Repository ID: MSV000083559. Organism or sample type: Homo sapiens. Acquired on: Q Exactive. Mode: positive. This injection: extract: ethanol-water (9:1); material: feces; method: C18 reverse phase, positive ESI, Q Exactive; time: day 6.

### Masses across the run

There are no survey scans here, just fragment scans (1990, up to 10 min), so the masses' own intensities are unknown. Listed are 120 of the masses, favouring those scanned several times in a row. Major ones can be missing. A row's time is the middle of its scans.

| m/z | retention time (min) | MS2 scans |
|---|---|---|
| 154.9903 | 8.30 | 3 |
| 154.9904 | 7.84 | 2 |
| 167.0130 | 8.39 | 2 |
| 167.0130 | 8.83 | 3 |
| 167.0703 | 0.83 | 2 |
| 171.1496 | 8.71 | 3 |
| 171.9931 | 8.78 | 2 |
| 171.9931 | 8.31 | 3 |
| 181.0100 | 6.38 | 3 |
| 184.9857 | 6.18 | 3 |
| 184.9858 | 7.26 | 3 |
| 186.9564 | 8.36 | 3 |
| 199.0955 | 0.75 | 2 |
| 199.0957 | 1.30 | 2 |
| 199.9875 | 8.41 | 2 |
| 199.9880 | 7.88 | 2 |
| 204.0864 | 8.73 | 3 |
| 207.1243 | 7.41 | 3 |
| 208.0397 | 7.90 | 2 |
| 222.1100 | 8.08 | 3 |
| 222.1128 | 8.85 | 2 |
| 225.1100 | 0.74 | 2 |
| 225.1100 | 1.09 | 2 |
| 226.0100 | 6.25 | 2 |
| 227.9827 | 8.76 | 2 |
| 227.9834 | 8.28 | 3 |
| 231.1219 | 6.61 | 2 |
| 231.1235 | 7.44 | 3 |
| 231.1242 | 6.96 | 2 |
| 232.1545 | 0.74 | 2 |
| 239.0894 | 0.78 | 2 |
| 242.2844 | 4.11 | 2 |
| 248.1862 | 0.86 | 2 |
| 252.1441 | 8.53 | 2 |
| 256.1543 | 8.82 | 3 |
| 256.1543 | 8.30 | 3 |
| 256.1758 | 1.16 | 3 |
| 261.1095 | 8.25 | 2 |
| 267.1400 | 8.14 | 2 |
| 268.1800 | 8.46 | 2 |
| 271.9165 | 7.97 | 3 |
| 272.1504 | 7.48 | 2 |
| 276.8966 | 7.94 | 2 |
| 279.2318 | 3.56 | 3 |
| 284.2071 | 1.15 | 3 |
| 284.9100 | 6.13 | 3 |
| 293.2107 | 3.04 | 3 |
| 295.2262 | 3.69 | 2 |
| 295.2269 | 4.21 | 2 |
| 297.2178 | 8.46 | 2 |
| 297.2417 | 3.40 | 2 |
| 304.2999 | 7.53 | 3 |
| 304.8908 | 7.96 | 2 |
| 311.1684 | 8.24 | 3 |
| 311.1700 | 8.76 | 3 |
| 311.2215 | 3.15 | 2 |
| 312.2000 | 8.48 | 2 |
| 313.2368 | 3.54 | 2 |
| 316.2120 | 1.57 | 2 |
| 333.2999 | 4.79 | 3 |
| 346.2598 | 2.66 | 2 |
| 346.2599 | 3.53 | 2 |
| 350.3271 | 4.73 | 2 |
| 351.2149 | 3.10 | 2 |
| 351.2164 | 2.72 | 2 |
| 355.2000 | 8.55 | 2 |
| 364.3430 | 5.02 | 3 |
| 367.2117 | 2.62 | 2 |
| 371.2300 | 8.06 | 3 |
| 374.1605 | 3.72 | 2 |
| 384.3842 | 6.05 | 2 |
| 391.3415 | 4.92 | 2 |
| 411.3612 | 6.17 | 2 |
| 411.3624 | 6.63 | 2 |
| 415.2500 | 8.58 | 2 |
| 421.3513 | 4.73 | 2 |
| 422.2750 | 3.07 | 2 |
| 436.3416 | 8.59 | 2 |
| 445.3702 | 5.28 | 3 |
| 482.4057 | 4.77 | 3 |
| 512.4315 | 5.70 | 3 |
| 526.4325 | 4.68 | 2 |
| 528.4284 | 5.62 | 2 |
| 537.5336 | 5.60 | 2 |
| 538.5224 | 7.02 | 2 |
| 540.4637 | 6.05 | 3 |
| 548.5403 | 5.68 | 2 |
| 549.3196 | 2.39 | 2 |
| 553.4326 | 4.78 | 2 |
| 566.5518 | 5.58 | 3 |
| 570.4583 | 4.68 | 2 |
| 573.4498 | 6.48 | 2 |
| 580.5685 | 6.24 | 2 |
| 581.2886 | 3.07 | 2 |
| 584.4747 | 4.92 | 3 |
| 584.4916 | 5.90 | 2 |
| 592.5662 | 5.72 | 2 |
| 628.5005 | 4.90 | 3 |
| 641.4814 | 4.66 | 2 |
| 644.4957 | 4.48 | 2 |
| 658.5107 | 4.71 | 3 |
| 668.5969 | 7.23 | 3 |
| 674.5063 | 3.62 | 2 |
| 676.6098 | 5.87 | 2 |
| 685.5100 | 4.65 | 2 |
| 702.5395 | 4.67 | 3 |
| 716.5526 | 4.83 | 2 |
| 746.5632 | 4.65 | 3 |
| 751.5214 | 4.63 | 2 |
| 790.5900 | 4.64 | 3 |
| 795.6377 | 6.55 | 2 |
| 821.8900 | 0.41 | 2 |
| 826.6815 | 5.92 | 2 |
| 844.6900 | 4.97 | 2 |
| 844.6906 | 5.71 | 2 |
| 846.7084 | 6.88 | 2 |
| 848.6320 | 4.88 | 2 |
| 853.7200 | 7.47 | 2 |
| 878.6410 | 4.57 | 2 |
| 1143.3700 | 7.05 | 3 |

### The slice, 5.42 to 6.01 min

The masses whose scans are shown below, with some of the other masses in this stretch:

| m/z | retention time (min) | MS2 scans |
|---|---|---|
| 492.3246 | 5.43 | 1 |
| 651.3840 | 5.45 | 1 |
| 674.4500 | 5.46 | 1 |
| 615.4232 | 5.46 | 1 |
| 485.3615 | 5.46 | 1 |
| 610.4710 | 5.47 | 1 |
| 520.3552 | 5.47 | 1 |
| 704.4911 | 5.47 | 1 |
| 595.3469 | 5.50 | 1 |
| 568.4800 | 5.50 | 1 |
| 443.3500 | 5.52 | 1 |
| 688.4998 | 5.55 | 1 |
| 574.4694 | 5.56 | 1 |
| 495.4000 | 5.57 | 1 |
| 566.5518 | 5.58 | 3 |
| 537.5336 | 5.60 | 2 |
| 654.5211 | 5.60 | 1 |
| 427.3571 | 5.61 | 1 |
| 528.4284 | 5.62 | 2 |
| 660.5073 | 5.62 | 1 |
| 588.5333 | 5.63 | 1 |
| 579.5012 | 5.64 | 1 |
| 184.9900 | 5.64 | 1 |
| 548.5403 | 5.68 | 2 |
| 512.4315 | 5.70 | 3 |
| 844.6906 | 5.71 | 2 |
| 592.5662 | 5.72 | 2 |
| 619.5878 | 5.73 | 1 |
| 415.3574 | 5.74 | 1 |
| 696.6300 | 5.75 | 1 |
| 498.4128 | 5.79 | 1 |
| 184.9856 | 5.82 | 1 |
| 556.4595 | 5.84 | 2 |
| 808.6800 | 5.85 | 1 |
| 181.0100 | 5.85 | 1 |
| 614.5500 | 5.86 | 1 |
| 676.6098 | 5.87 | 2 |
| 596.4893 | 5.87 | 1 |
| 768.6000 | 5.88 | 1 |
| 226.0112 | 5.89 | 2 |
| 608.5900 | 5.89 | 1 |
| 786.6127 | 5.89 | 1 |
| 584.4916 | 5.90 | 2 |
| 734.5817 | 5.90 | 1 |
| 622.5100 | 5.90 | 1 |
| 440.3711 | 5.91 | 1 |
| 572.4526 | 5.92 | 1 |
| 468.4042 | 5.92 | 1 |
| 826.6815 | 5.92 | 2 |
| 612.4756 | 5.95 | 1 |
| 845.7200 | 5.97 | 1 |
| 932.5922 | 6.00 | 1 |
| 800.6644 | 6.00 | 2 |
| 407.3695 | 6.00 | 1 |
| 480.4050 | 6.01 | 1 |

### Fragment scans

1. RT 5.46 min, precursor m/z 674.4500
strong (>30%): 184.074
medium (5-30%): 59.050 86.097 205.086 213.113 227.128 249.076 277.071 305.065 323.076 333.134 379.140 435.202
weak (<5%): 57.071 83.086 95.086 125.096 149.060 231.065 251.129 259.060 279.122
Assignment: By mass alone: 86.097 C5H12N+, 59.050 C3H7O+.

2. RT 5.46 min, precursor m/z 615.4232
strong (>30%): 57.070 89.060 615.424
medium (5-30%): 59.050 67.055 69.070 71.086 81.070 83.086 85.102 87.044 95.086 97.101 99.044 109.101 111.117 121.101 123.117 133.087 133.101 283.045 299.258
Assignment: Likely formula C35H60O7 ([M+Na]+, ion C35H60NaO7+).
Annotated peaks:
57.070: C4H9+
59.050: C3H7O+
67.055: C5H7+
69.070: C5H9+
71.086: C5H11+
81.070: C6H9+
83.086: C6H11+
85.102: C6H13+
87.044: C4H7O2+
95.086: C7H11+
97.101: C7H13+
99.044: C5H7O2+
109.101: C8H13+
111.117: C8H15+
121.101: C9H13+
123.117: C9H15+
133.101: C10H13+
299.258: C18H35O3+
615.424: C35H60NaO7+ precursor

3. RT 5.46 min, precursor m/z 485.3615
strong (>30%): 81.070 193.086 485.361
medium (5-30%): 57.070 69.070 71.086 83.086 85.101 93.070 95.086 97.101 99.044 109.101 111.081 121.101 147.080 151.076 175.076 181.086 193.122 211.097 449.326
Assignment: Tentative composition C29H50NaO4+. This ion alone may not settle the call.
Annotated peaks:
57.070: C4H9+
69.070: C5H9+
71.086: C5H11+
81.070: C6H9+
83.086: C6H11+
85.101: C6H13+
93.070: C7H9+
95.086: C7H11+
97.101: C7H13+
99.044: C5H7O2+
109.101: C8H13+
111.081: C7H11O+
121.101: C9H13+
147.080: C10H11O+
151.076: C9H11O2+
175.076: C11H11O2+
181.086: C10H13O3+
193.086: C11H13O3+
193.122: C12H17O2+
211.097: C11H15O4+
485.361: C29H50NaO4+ precursor

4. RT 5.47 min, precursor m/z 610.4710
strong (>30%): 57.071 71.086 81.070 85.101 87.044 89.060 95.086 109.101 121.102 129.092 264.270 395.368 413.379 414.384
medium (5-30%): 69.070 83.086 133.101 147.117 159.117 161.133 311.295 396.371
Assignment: Comes out with scan 2, and the two masses fit one molecule, C35H60O7, as [M+Na]+ there and [M+NH4]+ here. The ion is then C35H64NO7+.
Annotated peaks:
57.071: C4H9+
69.070: C5H9+
71.086: C5H11+
81.070: C6H9+
83.086: C6H11+
85.101: C6H13+
87.044: C4H7O2+
95.086: C7H11+
109.101: C8H13+
121.102: C9H13+
129.092: C7H13O2+
133.101: C10H13+
147.117: C11H15+
159.117: C12H15+
161.133: C12H17+
264.270: C18H34N+
311.295: C20H39O2+
413.379: C29H49O+

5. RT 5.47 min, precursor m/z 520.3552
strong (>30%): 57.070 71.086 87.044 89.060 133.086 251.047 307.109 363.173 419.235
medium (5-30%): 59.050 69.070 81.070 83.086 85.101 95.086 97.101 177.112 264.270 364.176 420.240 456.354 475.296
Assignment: Likely formula C30H47O4P ([M+NH4]+, ion C30H51NO4P+).
Annotated peaks:
57.070: C4H9+
59.050: C3H7O+
69.070: C5H9+
71.086: C5H11+
81.070: C6H9+
83.086: C6H11+
85.101: C6H13+
95.086: C7H11+
97.101: C7H13+
251.047: C12H12O4P+
264.270: C18H34N+
307.109: C16H20O4P+
363.173: C20H28O4P+
419.235: C24H36O4P+
475.296: C28H44O4P+
Chance of each structure for C30H47O4P [M+NH4]+:
bis(2,4-ditert-butylphenyl) ethyl phosphate, CCOP(=O)(Oc1ccc(C(C)(C)C)cc1C(C)(C)C)Oc1ccc(C(C)(C)C)cc1C(C)(C)C 0.45
other 0.55

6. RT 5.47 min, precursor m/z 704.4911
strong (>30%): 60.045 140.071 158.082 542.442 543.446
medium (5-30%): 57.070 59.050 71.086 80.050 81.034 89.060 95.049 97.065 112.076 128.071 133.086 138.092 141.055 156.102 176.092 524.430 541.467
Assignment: Precursor loses C6H10O5 to 542.442, C6H12O6 to 524.430. By mass alone: 89.060 C4H9O2+, 80.050 C5H6N+, 71.086 C5H11+, 60.045 C2H6NO+, 59.050 C3H7O+, 57.070 C4H9+.

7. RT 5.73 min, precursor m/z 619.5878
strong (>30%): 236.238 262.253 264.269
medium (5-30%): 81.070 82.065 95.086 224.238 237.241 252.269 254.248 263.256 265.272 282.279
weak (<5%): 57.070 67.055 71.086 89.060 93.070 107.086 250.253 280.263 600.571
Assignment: Tentatively the lipid Cer 40:3;O2 (C40H75NO3, [M+H]+). What was isolated is the M+1 isotope of that ion.

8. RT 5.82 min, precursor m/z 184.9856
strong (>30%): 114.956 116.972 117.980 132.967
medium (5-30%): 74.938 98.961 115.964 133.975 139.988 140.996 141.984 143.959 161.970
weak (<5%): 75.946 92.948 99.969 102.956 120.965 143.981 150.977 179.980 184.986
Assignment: Likely inorganic or metal-containing ion.

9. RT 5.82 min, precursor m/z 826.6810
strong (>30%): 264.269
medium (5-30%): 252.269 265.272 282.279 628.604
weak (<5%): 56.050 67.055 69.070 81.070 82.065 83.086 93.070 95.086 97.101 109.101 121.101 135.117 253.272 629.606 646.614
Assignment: Likely the lipid HexCer 42:2;O3 (C48H91NO9, [M+H]+).
Annotated peaks:
81.070: C6H9+
95.086: C7H11+
252.269: C17H34N+
264.269: C18H34N+
282.279: C18H36NO+
628.604: C42H78NO2+

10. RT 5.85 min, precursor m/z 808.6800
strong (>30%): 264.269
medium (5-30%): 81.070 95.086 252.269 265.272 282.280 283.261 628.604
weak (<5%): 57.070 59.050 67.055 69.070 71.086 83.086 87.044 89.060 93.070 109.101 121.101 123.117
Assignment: By mass alone: 95.086 C7H11+, 81.070 C6H9+.

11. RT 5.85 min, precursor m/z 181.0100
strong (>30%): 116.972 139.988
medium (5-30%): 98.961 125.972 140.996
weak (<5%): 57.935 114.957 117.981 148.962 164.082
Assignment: Likely inorganic or metal-containing ion. This scan alone may not settle the call.

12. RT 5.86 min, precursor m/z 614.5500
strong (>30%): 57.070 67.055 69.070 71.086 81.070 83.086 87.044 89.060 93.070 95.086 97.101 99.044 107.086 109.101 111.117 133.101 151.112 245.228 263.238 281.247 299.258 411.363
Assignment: Likely the lipid Cer 38:2;O2 (C38H73NO3, [M+Na]+). This ion alone may not settle the call.
Annotated peaks:
57.070: C4H9+
67.055: C5H7+
69.070: C5H9+
71.086: C5H11+
81.070: C6H9+
83.086: C6H11+
87.044: C4H7O2+
93.070: C7H9+
95.086: C7H11+
97.101: C7H13+
99.044: C5H7O2+
107.086: C8H11+
109.101: C8H13+
111.117: C8H15+
133.101: C10H13+
151.112: C10H15O+
245.228: C18H29+
263.238: C18H31O+
299.258: C18H35O3+
411.363: C27H48NaO+

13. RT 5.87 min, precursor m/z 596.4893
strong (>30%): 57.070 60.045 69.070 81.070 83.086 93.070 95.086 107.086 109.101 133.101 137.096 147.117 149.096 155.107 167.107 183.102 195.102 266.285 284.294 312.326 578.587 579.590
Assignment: The ion is C35H66NO6+. This scan alone may not settle the call.
Annotated peaks:
57.070: C4H9+
69.070: C5H9+
81.070: C6H9+
83.086: C6H11+
93.070: C7H9+
95.086: C7H11+
107.086: C8H11+
109.101: C8H13+
133.101: C10H13+
137.096: C9H13O+
147.117: C11H15+
149.096: C10H13O+
155.107: C9H15O2+
167.107: C10H15O2+
183.102: C10H15O3+
195.102: C11H15O3+
266.285: C18H36N+
284.294: C18H38NO+
312.326: C20H42NO+

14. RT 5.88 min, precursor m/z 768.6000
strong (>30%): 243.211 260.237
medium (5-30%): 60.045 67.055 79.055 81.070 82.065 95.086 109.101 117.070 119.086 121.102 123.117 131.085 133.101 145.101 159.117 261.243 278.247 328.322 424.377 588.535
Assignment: Tentatively the lipid HexCer 38:3;O3 (C44H81NO9, [M+H]+).
Annotated peaks:
60.045: C2H6NO+
67.055: C5H7+
79.055: C6H7+
81.070: C6H9+
82.065: C5H8N+
95.086: C7H11+
109.101: C8H13+
117.070: C9H9+
119.086: C9H11+
121.102: C9H13+
123.117: C9H15+
131.085: C10H11+
133.101: C10H13+
145.101: C11H13+
159.117: C12H15+
243.211: C18H27+
260.237: C18H30N+
278.247: C18H32NO+
328.322: C20H42NO2+
424.377: C26H50NO3+
588.535: C38H70NO3+

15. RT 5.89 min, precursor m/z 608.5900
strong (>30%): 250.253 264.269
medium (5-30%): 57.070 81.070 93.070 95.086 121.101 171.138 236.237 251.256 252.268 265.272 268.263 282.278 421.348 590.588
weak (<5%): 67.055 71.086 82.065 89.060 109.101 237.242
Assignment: By mass alone: 121.101 C9H13+, 95.086 C7H11+, 93.070 C7H9+, 81.070 C6H9+, 57.070 C4H9+.

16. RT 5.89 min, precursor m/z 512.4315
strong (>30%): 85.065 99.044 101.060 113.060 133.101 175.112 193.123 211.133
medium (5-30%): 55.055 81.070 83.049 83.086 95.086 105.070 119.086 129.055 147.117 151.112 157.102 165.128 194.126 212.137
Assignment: Likely formula C30H54O5 ([M+NH4]+, ion C30H58NO5+).
Annotated peaks:
55.055: C4H7+
81.070: C6H9+
83.049: C5H7O+
83.086: C6H11+
85.065: C5H9O+
95.086: C7H11+
99.044: C5H7O2+
101.060: C5H9O2+
105.070: C8H9+
113.060: C6H9O2+
119.086: C9H11+
129.055: C6H9O3+
133.101: C10H13+
147.117: C11H15+
151.112: C10H15O+
157.102: C12H13+
165.128: C11H17O+
175.112: C12H15O+
193.123: C12H17O2+
211.133: C12H19O3+

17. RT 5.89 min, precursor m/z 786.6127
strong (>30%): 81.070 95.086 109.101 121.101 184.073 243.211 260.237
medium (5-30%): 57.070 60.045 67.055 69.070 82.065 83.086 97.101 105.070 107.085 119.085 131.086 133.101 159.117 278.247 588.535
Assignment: By mass alone: 159.117 C12H15+, 133.101 C10H13+, 131.086 C10H11+, 121.101 C9H13+, 119.085 C9H11+, 109.101 C8H13+, 107.085 C8H11+, 105.070 C8H9+, 97.101 C7H13+, 95.086 C7H11+, 83.086 C6H11+, 82.065 C5H8N+, 81.070 C6H9+, 69.070 C5H9+, 67.055 C5H7+, 60.045 C2H6NO+, 57.070 C4H9+.

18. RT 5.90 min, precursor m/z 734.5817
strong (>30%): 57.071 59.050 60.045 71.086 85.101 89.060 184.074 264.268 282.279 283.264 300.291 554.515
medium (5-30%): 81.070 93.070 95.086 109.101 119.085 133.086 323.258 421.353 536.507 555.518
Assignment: By mass alone: 119.085 C9H11+, 109.101 C8H13+, 95.086 C7H11+, 93.070 C7H9+, 89.060 C4H9O2+, 85.101 C6H13+, 81.070 C6H9+, 71.086 C5H11+, 60.045 C2H6NO+, 59.050 C3H7O+, 57.071 C4H9+. Tentative formulas, best first: C40H80NO10+, score 0.22.

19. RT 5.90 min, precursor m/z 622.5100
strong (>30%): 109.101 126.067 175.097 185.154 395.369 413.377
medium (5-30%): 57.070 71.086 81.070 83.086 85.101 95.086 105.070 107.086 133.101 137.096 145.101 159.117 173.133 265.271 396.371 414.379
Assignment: By mass alone: 173.133 C13H17+, 159.117 C12H15+, 145.101 C11H13+, 133.101 C10H13+, 109.101 C8H13+, 107.086 C8H11+, 105.070 C8H9+, 95.086 C7H11+, 85.101 C6H13+, 83.086 C6H11+, 81.070 C6H9+, 71.086 C5H11+, 57.070 C4H9+.

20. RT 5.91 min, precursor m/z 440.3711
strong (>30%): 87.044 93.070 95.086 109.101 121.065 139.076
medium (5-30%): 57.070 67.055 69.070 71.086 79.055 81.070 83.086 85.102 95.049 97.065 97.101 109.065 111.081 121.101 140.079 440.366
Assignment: By mass alone: 121.101 C9H13+, 109.101 C8H13+, 97.101 C7H13+, 95.086 C7H11+, 93.070 C7H9+, 87.044 C4H7O2+, 85.102 C6H13+, 83.086 C6H11+, 81.070 C6H9+, 79.055 C6H7+, 71.086 C5H11+, 69.070 C5H9+, 67.055 C5H7+, 57.070 C4H9+. Tentative formulas, best first: C26H50NO4+, score 0.47.

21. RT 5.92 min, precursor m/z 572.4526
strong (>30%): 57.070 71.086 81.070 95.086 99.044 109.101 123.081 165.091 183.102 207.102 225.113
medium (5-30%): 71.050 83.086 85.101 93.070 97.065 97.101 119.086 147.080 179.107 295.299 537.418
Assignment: Tentative composition C32H62NO7+.
Annotated peaks:
57.070: C4H9+
71.050: C4H7O+
71.086: C5H11+
81.070: C6H9+
83.086: C6H11+
85.101: C6H13+
93.070: C7H9+
95.086: C7H11+
97.065: C6H9O+
97.101: C7H13+
99.044: C5H7O2+
109.101: C8H13+
119.086: C9H11+
123.081: C8H11O+
147.080: C10H11O+
165.091: C10H13O2+
179.107: C11H15O2+
183.102: C10H15O3+
207.102: C12H15O3+
225.113: C12H17O4+
295.299: C20H39O+
537.418: C32H57O6+

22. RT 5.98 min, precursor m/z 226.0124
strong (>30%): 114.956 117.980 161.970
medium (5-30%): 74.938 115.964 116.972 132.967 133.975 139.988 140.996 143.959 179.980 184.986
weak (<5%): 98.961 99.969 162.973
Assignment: Likely inorganic or metal-containing ion.

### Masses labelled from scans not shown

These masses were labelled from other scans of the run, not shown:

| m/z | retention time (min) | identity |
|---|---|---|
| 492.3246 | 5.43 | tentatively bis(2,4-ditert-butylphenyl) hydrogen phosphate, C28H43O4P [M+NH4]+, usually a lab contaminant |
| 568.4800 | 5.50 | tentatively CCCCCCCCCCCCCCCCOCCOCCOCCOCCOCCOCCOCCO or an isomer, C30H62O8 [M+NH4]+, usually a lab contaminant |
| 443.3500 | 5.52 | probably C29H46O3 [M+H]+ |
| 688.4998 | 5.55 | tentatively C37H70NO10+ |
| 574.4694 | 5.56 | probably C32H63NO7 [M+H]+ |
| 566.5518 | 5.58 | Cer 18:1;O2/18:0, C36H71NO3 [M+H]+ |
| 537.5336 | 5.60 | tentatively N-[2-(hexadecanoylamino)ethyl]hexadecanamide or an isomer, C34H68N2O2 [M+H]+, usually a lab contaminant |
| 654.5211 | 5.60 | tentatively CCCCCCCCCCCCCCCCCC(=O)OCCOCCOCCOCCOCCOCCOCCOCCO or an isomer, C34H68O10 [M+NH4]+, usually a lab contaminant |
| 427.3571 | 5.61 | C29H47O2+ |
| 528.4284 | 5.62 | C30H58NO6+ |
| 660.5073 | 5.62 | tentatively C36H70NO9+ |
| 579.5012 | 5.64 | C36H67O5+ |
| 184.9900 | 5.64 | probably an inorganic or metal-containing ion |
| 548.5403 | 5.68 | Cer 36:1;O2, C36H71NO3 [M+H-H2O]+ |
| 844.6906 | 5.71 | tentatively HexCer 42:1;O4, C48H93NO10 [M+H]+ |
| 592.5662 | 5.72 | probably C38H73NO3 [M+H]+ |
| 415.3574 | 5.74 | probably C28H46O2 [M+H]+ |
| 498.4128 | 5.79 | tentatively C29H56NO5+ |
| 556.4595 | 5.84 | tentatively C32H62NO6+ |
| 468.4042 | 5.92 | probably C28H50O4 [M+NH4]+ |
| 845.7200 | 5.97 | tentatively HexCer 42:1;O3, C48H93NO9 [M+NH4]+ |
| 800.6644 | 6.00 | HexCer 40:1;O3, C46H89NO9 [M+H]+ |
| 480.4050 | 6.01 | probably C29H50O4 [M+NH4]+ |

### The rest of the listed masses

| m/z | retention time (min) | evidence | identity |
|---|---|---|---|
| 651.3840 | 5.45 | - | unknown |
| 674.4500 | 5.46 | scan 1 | unknown |
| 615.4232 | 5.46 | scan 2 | probably C35H60O7 [M+Na]+ |
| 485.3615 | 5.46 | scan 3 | tentatively C29H50NaO4+ |
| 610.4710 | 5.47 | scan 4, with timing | probably [M+NH4]+ of the molecule that gives 615.4232 (C35H60O7) |
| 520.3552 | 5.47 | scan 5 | probably C30H47O4P [M+NH4]+ |
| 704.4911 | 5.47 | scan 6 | unknown |
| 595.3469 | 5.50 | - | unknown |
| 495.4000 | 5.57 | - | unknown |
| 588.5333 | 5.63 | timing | probably [M+Na]+ of the molecule that gives 566.5518 (Cer 18:1;O2/18:0) |
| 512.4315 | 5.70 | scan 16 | probably C30H54O5 [M+NH4]+ |
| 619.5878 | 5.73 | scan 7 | perhaps an isotope peak of C40H76NO3+ |
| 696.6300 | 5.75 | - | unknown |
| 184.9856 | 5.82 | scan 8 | probably an inorganic or metal-containing ion |
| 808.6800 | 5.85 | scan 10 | unknown |
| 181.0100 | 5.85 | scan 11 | probably an inorganic or metal-containing ion |
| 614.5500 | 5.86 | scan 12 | likely Cer 38:2;O2, C38H73NO3 [M+Na]+ |
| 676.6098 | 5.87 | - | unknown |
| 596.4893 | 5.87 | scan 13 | probably C35H66NO6+ |
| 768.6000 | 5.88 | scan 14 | tentatively HexCer 38:3;O3, C44H81NO9 [M+H]+ |
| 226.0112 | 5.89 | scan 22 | probably an inorganic or metal-containing ion |
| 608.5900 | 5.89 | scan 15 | unknown |
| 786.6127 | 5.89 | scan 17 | unknown |
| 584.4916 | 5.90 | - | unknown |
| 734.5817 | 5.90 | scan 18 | unknown |
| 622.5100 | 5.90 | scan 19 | unknown |
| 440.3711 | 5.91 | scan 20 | unknown |
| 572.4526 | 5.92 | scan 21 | tentatively C32H62NO7+ |
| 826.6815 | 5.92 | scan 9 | likely HexCer 42:2;O3, C48H91NO9 [M+H]+ |
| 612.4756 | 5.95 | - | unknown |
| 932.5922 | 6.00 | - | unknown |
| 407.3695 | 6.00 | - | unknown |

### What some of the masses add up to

- At 5.46 min, 2 masses probably come from one molecule, C35H60O7: 615.4232 [M+Na]+ and 610.4710 [M+NH4]+.
- At 5.58 min, 2 masses probably come from one molecule, Cer 18:1;O2/18:0 (C36H71NO3): 566.5518 [M+H]+ and 588.5333 [M+Na]+.